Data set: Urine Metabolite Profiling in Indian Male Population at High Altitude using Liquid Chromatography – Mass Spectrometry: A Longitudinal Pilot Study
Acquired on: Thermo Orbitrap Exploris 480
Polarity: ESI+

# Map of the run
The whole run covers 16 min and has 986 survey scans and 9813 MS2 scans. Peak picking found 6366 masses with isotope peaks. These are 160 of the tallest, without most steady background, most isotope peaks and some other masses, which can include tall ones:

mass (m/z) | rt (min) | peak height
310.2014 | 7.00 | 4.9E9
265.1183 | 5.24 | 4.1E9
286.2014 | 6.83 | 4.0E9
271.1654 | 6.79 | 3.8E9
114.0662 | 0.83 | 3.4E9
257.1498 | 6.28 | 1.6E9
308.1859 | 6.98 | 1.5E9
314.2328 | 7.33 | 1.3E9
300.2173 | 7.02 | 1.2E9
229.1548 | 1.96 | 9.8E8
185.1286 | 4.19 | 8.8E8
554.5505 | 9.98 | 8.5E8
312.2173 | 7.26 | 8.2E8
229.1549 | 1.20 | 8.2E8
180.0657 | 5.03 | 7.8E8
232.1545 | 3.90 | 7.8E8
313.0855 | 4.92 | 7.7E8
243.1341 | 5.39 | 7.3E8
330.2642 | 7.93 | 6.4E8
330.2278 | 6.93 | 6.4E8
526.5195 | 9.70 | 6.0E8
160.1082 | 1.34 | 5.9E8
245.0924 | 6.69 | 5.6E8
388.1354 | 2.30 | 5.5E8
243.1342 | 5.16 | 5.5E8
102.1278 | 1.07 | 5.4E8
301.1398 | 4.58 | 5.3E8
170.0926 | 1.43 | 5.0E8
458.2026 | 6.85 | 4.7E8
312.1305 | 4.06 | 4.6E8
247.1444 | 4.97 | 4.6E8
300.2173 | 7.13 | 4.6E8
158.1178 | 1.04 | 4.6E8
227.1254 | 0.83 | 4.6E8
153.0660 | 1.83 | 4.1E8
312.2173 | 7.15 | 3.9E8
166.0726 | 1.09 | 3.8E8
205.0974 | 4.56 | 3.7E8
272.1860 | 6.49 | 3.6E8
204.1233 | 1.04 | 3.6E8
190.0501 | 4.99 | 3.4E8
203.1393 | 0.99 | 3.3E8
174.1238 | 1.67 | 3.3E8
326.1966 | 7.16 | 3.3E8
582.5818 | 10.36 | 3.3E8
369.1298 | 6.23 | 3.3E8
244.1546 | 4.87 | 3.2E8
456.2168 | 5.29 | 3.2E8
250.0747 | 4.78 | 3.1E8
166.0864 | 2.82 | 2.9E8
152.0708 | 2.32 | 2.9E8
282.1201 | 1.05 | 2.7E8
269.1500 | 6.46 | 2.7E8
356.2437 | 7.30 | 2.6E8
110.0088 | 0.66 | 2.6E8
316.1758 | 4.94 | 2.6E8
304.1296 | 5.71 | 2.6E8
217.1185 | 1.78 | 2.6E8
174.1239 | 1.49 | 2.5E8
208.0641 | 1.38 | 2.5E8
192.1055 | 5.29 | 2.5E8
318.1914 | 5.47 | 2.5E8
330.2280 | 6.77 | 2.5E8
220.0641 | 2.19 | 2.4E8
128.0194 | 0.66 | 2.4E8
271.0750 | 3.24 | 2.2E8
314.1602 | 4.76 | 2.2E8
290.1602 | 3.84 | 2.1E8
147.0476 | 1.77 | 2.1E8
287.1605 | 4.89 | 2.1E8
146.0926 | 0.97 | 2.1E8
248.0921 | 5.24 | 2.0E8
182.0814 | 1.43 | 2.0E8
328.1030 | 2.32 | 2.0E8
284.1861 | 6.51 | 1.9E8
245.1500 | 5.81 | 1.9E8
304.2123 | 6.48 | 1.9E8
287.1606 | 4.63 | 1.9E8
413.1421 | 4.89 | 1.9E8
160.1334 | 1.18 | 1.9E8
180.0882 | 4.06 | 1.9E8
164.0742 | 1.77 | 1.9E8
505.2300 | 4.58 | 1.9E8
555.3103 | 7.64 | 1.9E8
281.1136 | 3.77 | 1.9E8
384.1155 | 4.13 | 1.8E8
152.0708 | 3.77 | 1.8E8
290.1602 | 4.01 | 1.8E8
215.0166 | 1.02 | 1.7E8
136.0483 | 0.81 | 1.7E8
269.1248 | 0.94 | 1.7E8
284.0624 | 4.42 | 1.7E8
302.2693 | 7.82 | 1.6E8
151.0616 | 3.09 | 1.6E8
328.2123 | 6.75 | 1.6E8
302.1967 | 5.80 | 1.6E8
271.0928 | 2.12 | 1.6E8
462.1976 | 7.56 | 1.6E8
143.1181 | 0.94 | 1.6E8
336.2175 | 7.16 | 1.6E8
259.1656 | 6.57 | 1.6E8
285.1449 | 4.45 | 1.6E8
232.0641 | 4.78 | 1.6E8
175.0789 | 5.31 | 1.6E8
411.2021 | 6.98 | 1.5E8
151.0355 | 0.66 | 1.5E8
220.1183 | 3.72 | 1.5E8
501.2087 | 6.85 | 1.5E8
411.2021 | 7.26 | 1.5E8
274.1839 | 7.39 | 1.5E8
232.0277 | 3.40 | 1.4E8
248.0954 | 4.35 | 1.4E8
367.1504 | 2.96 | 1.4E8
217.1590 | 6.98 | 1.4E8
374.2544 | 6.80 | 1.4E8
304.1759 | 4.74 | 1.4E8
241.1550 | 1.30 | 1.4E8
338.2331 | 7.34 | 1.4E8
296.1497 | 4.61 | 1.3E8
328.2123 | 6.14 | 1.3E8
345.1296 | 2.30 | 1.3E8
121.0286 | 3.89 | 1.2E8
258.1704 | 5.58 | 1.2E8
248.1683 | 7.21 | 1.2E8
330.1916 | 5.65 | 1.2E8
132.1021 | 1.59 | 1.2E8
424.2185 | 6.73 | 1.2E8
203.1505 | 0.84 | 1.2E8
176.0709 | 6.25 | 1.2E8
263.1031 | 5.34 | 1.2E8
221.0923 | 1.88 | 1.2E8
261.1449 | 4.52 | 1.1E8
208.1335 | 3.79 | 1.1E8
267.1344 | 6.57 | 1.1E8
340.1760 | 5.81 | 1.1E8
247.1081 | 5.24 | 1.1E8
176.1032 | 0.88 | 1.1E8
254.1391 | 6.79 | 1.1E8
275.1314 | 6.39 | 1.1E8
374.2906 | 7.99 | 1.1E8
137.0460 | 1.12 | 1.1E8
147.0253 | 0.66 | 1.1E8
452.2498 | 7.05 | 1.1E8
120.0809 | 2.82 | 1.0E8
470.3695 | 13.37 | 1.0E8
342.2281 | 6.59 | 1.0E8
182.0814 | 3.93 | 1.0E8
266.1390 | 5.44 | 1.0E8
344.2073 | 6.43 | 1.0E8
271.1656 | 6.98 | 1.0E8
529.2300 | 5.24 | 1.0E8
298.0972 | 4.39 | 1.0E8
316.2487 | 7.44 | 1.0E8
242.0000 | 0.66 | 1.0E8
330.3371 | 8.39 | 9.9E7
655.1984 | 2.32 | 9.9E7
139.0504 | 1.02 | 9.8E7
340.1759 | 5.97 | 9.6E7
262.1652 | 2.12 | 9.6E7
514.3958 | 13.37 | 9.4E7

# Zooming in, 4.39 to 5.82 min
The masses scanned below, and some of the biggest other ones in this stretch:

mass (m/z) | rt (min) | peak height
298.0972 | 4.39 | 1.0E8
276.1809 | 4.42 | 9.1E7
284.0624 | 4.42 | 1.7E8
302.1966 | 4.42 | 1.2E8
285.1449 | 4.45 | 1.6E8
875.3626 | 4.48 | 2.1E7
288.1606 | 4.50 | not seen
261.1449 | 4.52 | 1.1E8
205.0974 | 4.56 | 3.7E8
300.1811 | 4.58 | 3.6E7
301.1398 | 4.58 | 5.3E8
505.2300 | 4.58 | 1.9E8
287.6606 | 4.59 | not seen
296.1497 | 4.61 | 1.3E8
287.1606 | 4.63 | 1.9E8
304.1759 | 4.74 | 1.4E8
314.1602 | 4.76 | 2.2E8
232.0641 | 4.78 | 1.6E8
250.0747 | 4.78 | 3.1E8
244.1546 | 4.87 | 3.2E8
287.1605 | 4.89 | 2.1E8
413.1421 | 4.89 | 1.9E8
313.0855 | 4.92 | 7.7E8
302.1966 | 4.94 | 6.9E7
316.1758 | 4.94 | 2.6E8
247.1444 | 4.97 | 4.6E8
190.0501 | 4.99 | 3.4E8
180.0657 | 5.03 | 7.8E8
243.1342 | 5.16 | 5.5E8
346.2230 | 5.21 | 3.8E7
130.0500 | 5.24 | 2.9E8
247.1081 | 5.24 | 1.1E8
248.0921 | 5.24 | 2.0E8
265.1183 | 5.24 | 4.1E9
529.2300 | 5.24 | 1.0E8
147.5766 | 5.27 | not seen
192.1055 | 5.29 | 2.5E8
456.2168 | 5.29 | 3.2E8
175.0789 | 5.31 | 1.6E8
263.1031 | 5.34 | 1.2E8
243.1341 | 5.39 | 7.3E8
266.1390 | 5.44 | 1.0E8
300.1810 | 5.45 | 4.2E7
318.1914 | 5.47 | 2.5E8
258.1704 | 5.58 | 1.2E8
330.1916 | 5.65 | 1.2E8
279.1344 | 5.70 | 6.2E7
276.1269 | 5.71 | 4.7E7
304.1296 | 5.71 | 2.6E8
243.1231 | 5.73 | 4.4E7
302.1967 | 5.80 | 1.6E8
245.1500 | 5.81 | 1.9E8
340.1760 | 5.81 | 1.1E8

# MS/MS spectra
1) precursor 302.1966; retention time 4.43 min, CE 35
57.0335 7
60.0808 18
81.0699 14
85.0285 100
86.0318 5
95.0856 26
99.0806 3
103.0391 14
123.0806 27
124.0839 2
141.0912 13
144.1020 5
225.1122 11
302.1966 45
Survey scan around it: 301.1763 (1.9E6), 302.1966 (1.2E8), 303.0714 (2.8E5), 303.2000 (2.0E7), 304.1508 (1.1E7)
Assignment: Assigned ions: 123.0806 C8H11O+, 103.0391 C4H7O3+, 95.0856 C7H11+, 85.0285 C4H5O2+, 81.0699 C6H9+, 60.0808 C3H10N+. Level 3: CAR 8:1;O | C15H27NO5 | [M+H]+.

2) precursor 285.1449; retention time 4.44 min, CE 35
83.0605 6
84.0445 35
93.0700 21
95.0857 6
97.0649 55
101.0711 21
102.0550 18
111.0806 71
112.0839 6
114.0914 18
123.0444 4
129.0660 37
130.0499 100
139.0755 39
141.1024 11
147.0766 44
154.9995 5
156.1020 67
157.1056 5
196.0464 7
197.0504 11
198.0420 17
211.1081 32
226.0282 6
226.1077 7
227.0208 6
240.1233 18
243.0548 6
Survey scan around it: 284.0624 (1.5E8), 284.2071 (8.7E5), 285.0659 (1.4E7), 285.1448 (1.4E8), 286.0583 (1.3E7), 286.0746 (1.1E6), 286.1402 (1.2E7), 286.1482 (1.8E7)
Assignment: Ion formula C13H21N2O5+; adduct and structure open. (p = 0.99) Class: Carboxylic acids and derivatives.

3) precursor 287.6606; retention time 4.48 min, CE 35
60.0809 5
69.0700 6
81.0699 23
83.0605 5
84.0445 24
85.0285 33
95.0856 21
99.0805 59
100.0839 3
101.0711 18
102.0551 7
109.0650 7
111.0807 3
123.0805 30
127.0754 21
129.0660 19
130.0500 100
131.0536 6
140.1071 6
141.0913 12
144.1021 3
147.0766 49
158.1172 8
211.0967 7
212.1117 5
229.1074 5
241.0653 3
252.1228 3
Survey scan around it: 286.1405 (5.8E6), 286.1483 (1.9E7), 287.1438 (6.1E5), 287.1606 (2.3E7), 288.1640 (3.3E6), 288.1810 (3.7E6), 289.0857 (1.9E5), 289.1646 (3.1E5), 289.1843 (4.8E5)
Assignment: By mass alone: 85.0285 C4H5O2+, 84.0445 C4H6NO+, 83.0605 C4H7N2+, 81.0699 C6H9+, 69.0700 C5H9+. Possible markers: 85.0285 (the acylcarnitine marker), 84.0445 (glutamate or glutamine fragment).

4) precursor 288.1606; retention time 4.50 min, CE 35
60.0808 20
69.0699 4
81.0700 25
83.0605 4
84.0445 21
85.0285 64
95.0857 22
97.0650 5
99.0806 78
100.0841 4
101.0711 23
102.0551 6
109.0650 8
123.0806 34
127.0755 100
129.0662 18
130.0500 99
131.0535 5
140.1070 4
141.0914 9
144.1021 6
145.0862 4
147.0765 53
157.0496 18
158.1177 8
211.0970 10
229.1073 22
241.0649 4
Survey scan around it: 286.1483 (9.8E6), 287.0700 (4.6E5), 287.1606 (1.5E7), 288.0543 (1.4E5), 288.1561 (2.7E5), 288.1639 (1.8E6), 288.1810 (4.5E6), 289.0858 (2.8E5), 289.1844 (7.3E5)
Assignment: Fragments: 130.0500 C5H8NO3+, 127.0755 C7H11O2+. Ion formula probably C17H22NO3+. (p = 0.59)

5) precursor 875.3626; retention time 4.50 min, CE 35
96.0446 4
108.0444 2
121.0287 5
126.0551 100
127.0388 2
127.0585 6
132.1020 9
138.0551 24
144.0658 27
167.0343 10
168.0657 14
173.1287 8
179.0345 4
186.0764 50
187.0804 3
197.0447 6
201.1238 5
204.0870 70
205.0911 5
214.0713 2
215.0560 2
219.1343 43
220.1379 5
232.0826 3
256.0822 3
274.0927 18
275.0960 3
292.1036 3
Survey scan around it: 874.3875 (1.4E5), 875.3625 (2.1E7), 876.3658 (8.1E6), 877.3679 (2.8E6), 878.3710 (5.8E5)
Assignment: Fragment formulas: 204.0870 C8H14NO5+, 186.0764 C8H12NO4+, 126.0551 C6H8NO2+. Ion formula probably C34H59N4O22+. (p = 0.68)

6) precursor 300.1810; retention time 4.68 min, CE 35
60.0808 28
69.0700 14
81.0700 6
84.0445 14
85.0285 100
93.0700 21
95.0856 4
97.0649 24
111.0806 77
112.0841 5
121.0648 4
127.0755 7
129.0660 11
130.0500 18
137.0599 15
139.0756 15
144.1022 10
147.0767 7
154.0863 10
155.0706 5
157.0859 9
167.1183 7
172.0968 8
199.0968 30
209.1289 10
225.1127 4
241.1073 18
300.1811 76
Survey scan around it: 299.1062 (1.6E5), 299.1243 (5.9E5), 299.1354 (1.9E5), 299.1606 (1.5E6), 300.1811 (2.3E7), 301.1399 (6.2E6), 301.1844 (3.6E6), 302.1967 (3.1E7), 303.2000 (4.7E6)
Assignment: [M+H]+ of CAR 8:2;O, C15H25NO5 (rule-based lipid annotation).

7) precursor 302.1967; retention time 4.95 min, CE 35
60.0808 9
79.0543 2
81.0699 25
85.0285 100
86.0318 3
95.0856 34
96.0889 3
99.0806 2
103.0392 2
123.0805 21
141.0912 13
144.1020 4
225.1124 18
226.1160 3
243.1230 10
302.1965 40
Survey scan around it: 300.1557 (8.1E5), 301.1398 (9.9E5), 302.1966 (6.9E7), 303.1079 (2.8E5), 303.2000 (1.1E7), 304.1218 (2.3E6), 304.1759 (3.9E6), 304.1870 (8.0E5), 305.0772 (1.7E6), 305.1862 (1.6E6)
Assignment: Level 3: CAR 8:1;O | C15H27NO5 | [M+H]+.

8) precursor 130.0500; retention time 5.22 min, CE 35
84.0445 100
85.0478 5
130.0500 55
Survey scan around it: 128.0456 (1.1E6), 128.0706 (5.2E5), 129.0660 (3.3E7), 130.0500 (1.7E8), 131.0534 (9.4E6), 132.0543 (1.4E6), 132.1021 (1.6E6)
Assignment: Ion formula C5H8NO3+; adduct and structure open. (p = 1.00) Class: Carboxylic acids and derivatives. May be an in-source fragment.

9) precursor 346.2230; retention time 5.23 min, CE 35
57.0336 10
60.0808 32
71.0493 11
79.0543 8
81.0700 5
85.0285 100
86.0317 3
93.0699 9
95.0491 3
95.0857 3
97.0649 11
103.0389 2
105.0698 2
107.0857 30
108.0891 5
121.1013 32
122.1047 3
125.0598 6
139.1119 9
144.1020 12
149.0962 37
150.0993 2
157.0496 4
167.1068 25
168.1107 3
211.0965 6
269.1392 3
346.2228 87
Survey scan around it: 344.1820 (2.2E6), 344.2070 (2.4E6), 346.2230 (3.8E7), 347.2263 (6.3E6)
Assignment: CAR 10:1;O2, C17H31NO6, [M+H]+; acylcarnitine by its class-specific fragments.

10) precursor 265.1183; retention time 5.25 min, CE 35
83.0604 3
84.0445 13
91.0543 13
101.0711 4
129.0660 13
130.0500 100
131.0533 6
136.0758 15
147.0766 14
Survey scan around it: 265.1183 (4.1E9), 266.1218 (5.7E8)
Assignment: Peaks explained: 136.0758 C8H10NO+, 130.0500 C5H8NO3+. [M+H]+ of Phenylacetylglutamine (C13H16N2O4); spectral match. NC(=O)CCC(NC(=O)Cc1ccccc1)C(=O)O. Class: Organic acids and derivatives > Carboxylic acids and derivatives.

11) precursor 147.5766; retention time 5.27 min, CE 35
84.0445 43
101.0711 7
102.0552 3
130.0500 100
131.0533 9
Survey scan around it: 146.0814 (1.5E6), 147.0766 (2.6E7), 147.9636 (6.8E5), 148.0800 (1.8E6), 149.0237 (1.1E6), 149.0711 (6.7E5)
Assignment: No confident match or formula.

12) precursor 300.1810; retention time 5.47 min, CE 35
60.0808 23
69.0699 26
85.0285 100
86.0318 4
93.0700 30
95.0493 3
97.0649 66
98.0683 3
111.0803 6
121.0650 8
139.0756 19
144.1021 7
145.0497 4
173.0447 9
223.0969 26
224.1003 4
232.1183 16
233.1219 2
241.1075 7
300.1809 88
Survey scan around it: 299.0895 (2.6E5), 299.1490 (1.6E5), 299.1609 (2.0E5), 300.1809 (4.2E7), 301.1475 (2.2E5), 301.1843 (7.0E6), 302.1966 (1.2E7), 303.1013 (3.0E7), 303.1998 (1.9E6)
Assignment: Assigned ions: 97.0649 C6H9O+, 93.0700 C7H9+, 85.0285 C4H5O2+, 69.0699 C5H9+. [M+H]+ of CAR 8:2;O, C15H25NO5 (rule-based lipid annotation).

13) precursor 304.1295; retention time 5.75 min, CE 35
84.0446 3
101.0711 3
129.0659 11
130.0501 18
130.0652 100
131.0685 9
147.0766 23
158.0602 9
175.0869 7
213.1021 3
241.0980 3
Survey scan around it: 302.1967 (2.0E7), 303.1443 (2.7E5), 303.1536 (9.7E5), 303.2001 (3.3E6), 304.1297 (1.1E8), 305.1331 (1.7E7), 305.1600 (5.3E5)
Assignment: [M+H]+ of C15H17N3O4, probably indol-3-ylacetylglutamine, NC(=O)CCC(NC(=O)Cc1c[nH]c2ccccc12)C(=O)O. (p = 0.72). Class: Carboxylic acids and derivatives.
Candidates for C15H17N3O4 [M+H]+, with the chance of each:
0.72 indol-3-ylacetylglutamine, NC(=O)CCC(NC(=O)Cc1c[nH]c2ccccc12)C(=O)O
0.28 not listed

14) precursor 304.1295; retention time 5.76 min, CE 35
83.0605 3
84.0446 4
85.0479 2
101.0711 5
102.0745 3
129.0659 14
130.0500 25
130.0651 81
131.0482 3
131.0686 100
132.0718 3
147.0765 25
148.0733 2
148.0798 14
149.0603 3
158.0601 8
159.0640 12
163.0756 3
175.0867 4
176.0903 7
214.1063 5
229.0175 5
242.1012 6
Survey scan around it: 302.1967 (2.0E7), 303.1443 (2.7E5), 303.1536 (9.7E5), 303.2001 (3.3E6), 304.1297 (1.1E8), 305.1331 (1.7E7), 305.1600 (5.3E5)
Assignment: [M+H]+ of C15H17N3O4, probably indol-3-ylacetylglutamine, NC(=O)CCC(NC(=O)Cc1c[nH]c2ccccc12)C(=O)O. (p = 0.73). Class: Carboxylic acids and derivatives.
Candidates for C15H17N3O4 [M+H]+, with the chance of each:
0.73 indol-3-ylacetylglutamine, NC(=O)CCC(NC(=O)Cc1c[nH]c2ccccc12)C(=O)O
0.27 not listed

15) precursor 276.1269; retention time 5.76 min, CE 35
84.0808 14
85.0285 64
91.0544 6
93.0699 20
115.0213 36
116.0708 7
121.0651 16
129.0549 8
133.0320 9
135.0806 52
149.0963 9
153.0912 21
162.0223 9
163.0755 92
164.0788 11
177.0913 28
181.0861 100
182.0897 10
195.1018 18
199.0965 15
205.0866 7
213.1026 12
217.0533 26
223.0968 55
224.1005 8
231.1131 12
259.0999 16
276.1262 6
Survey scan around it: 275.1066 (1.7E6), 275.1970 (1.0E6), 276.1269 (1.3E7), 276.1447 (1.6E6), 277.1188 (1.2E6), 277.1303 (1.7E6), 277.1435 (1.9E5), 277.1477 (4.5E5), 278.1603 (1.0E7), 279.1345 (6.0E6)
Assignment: C12H22NO4S+; most likely C12H18O4S as [M+NH4]+. No structure assigned. A better scan would help confirm this. (p = 0.87)

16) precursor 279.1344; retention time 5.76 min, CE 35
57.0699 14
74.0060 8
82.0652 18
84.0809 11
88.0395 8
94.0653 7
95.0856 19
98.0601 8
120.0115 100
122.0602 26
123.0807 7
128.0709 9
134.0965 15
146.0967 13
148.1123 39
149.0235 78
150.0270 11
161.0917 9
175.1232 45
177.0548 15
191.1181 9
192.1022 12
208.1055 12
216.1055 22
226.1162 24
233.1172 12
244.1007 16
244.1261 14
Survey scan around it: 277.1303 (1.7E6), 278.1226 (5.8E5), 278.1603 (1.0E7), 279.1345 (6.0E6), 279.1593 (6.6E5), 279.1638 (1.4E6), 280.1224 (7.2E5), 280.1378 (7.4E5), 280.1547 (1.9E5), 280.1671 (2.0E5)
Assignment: Ion formula probably C14H19N2O4+. The call may need more than this one scan. (p = 0.74).
Candidates for C14H18N2O4 [M+H]+, with the chance of each:
0.49 alpha-ribazole, Cc1cc2ncn(C3OC(CO)C(O)C3O)c2cc1C
0.51 not listed

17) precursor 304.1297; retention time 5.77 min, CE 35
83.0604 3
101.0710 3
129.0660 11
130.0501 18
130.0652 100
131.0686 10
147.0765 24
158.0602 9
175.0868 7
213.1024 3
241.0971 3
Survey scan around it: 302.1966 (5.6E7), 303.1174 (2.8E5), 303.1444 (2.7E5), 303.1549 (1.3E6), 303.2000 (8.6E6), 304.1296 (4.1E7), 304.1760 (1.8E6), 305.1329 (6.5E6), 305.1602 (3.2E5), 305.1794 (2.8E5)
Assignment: [M+H]+ of C15H17N3O4, probably indol-3-ylacetylglutamine, NC(=O)CCC(NC(=O)Cc1c[nH]c2ccccc12)C(=O)O. (p = 0.72). Class: Carboxylic acids and derivatives.
Candidates for C15H17N3O4 [M+H]+, with the chance of each:
0.72 indol-3-ylacetylglutamine, NC(=O)CCC(NC(=O)Cc1c[nH]c2ccccc12)C(=O)O
0.28 not listed

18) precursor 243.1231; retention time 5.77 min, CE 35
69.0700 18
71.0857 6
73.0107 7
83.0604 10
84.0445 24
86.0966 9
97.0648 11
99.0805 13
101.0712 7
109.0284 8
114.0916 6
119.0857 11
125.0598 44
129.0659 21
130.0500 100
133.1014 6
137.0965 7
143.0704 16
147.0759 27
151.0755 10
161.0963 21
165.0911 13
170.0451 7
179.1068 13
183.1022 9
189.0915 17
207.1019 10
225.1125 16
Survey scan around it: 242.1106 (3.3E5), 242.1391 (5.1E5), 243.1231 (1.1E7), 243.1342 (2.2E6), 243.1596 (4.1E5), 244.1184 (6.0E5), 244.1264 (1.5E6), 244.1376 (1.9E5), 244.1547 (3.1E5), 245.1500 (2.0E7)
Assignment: Assigned ions: 161.0963 C11H13O+, 125.0598 C7H9O2+, 69.0700 C5H9+. Ion formula probably C12H19O5+. (p = 0.71)

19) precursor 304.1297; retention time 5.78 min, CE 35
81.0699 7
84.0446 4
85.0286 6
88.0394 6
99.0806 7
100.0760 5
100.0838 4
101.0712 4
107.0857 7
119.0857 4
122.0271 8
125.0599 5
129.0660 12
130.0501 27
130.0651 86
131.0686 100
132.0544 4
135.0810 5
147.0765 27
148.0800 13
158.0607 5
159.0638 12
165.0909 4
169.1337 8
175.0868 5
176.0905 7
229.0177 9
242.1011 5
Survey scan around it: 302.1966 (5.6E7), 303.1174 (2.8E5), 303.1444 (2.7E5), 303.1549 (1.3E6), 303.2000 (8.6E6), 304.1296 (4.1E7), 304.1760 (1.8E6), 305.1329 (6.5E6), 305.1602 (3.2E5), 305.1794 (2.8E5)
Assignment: [M+H]+ of C15H17N3O4, probably indol-3-ylacetylglutamine, NC(=O)CCC(NC(=O)Cc1c[nH]c2ccccc12)C(=O)O. (p = 0.71). Class: Carboxylic acids and derivatives.
Candidates for C15H17N3O4 [M+H]+, with the chance of each:
0.71 indol-3-ylacetylglutamine, NC(=O)CCC(NC(=O)Cc1c[nH]c2ccccc12)C(=O)O
0.29 not listed

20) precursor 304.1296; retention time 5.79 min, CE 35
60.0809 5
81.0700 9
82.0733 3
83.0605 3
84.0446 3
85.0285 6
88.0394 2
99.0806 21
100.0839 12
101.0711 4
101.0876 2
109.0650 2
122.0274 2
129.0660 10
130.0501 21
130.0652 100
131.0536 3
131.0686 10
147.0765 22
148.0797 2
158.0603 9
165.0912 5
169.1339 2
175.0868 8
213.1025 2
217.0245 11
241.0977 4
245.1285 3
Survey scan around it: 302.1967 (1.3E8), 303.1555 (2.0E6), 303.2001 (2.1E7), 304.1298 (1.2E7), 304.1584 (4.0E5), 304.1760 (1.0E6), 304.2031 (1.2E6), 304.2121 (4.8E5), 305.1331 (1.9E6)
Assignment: [M+H]+ of C15H17N3O4; best candidate, uncertain: indol-3-ylacetylglutamine, NC(=O)CCC(NC(=O)Cc1c[nH]c2ccccc12)C(=O)O. (p = 0.69). Class: Carboxylic acids and derivatives.
Candidates for C15H17N3O4 [M+H]+, with the chance of each:
0.69 indol-3-ylacetylglutamine, NC(=O)CCC(NC(=O)Cc1c[nH]c2ccccc12)C(=O)O
0.31 not listed

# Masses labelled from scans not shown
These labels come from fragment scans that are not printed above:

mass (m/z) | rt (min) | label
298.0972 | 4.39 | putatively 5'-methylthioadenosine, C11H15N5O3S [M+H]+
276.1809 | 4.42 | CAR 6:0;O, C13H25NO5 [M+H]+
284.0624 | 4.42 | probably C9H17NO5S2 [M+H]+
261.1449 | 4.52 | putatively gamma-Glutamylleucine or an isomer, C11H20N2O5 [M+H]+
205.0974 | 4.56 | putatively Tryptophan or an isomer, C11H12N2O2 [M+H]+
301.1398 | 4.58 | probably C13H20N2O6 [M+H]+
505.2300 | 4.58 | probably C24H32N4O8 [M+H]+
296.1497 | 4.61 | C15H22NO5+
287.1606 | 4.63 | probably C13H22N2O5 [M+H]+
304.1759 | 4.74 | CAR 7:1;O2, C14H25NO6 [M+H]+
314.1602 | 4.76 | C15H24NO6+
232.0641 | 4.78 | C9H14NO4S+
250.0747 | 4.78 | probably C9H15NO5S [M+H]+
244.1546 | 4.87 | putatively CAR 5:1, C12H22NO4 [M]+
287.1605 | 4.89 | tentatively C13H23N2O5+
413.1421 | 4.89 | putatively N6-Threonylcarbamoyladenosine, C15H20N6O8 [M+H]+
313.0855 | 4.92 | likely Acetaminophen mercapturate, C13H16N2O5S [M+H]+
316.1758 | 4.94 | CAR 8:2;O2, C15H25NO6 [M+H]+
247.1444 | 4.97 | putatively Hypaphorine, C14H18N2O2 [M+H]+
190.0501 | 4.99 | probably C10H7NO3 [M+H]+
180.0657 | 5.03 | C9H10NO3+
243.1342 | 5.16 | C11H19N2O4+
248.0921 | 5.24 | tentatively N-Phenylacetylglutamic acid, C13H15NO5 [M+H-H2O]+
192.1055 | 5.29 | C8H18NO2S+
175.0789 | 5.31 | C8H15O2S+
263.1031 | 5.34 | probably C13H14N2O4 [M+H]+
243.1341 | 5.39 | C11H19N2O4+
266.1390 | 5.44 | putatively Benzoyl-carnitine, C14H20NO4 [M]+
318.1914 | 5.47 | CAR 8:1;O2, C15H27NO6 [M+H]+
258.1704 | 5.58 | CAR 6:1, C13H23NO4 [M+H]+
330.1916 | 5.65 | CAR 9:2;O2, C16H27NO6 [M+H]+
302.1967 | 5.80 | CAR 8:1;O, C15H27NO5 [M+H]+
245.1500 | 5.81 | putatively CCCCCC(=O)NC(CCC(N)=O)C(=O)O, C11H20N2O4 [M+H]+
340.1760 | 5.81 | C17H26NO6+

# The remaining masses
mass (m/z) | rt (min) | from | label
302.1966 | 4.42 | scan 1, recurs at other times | CAR 8:1;O, C15H27NO5 [M+H]+ (perhaps background, or a peak's tail)
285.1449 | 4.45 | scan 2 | C13H21N2O5+
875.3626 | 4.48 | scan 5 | tentatively C34H59N4O22+
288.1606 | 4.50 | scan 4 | tentatively C17H22NO3+ (not in the survey scan, so doubtful)
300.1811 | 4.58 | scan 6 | CAR 8:2;O, C15H25NO5 [M+H]+
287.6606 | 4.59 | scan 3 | unknown
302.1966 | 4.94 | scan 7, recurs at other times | CAR 8:1;O, C15H27NO5 [M+H]+ (perhaps background, or a peak's tail)
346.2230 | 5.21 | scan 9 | CAR 10:1;O2, C17H31NO6 [M+H]+
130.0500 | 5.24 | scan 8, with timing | C5H8NO3+, probably an in-source fragment of the molecule that gives 265.1183 (putatively Phenylacetylglutamine)
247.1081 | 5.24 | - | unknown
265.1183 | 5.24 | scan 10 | putatively Phenylacetylglutamine, C13H16N2O4 [M+H]+
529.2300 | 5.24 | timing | probably [2M+H]+ of the molecule that gives 265.1183 (putatively Phenylacetylglutamine)
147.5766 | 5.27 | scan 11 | unknown
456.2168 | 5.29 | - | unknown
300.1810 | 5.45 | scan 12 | CAR 8:2;O, C15H25NO5 [M+H]+
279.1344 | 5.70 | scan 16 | tentatively C14H19N2O4+
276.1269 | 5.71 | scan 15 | probably C12H18O4S [M+NH4]+
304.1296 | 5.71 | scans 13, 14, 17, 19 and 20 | likely indol-3-ylacetylglutamine, C15H17N3O4 [M+H]+
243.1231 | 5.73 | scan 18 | tentatively C12H19O5+

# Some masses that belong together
- At 5.24 min, 3 masses probably come from one molecule, putatively Phenylacetylglutamine (C13H16N2O4): 265.1183 [M+H]+, 529.2300 [2M+H]+ and 130.0500 fragment.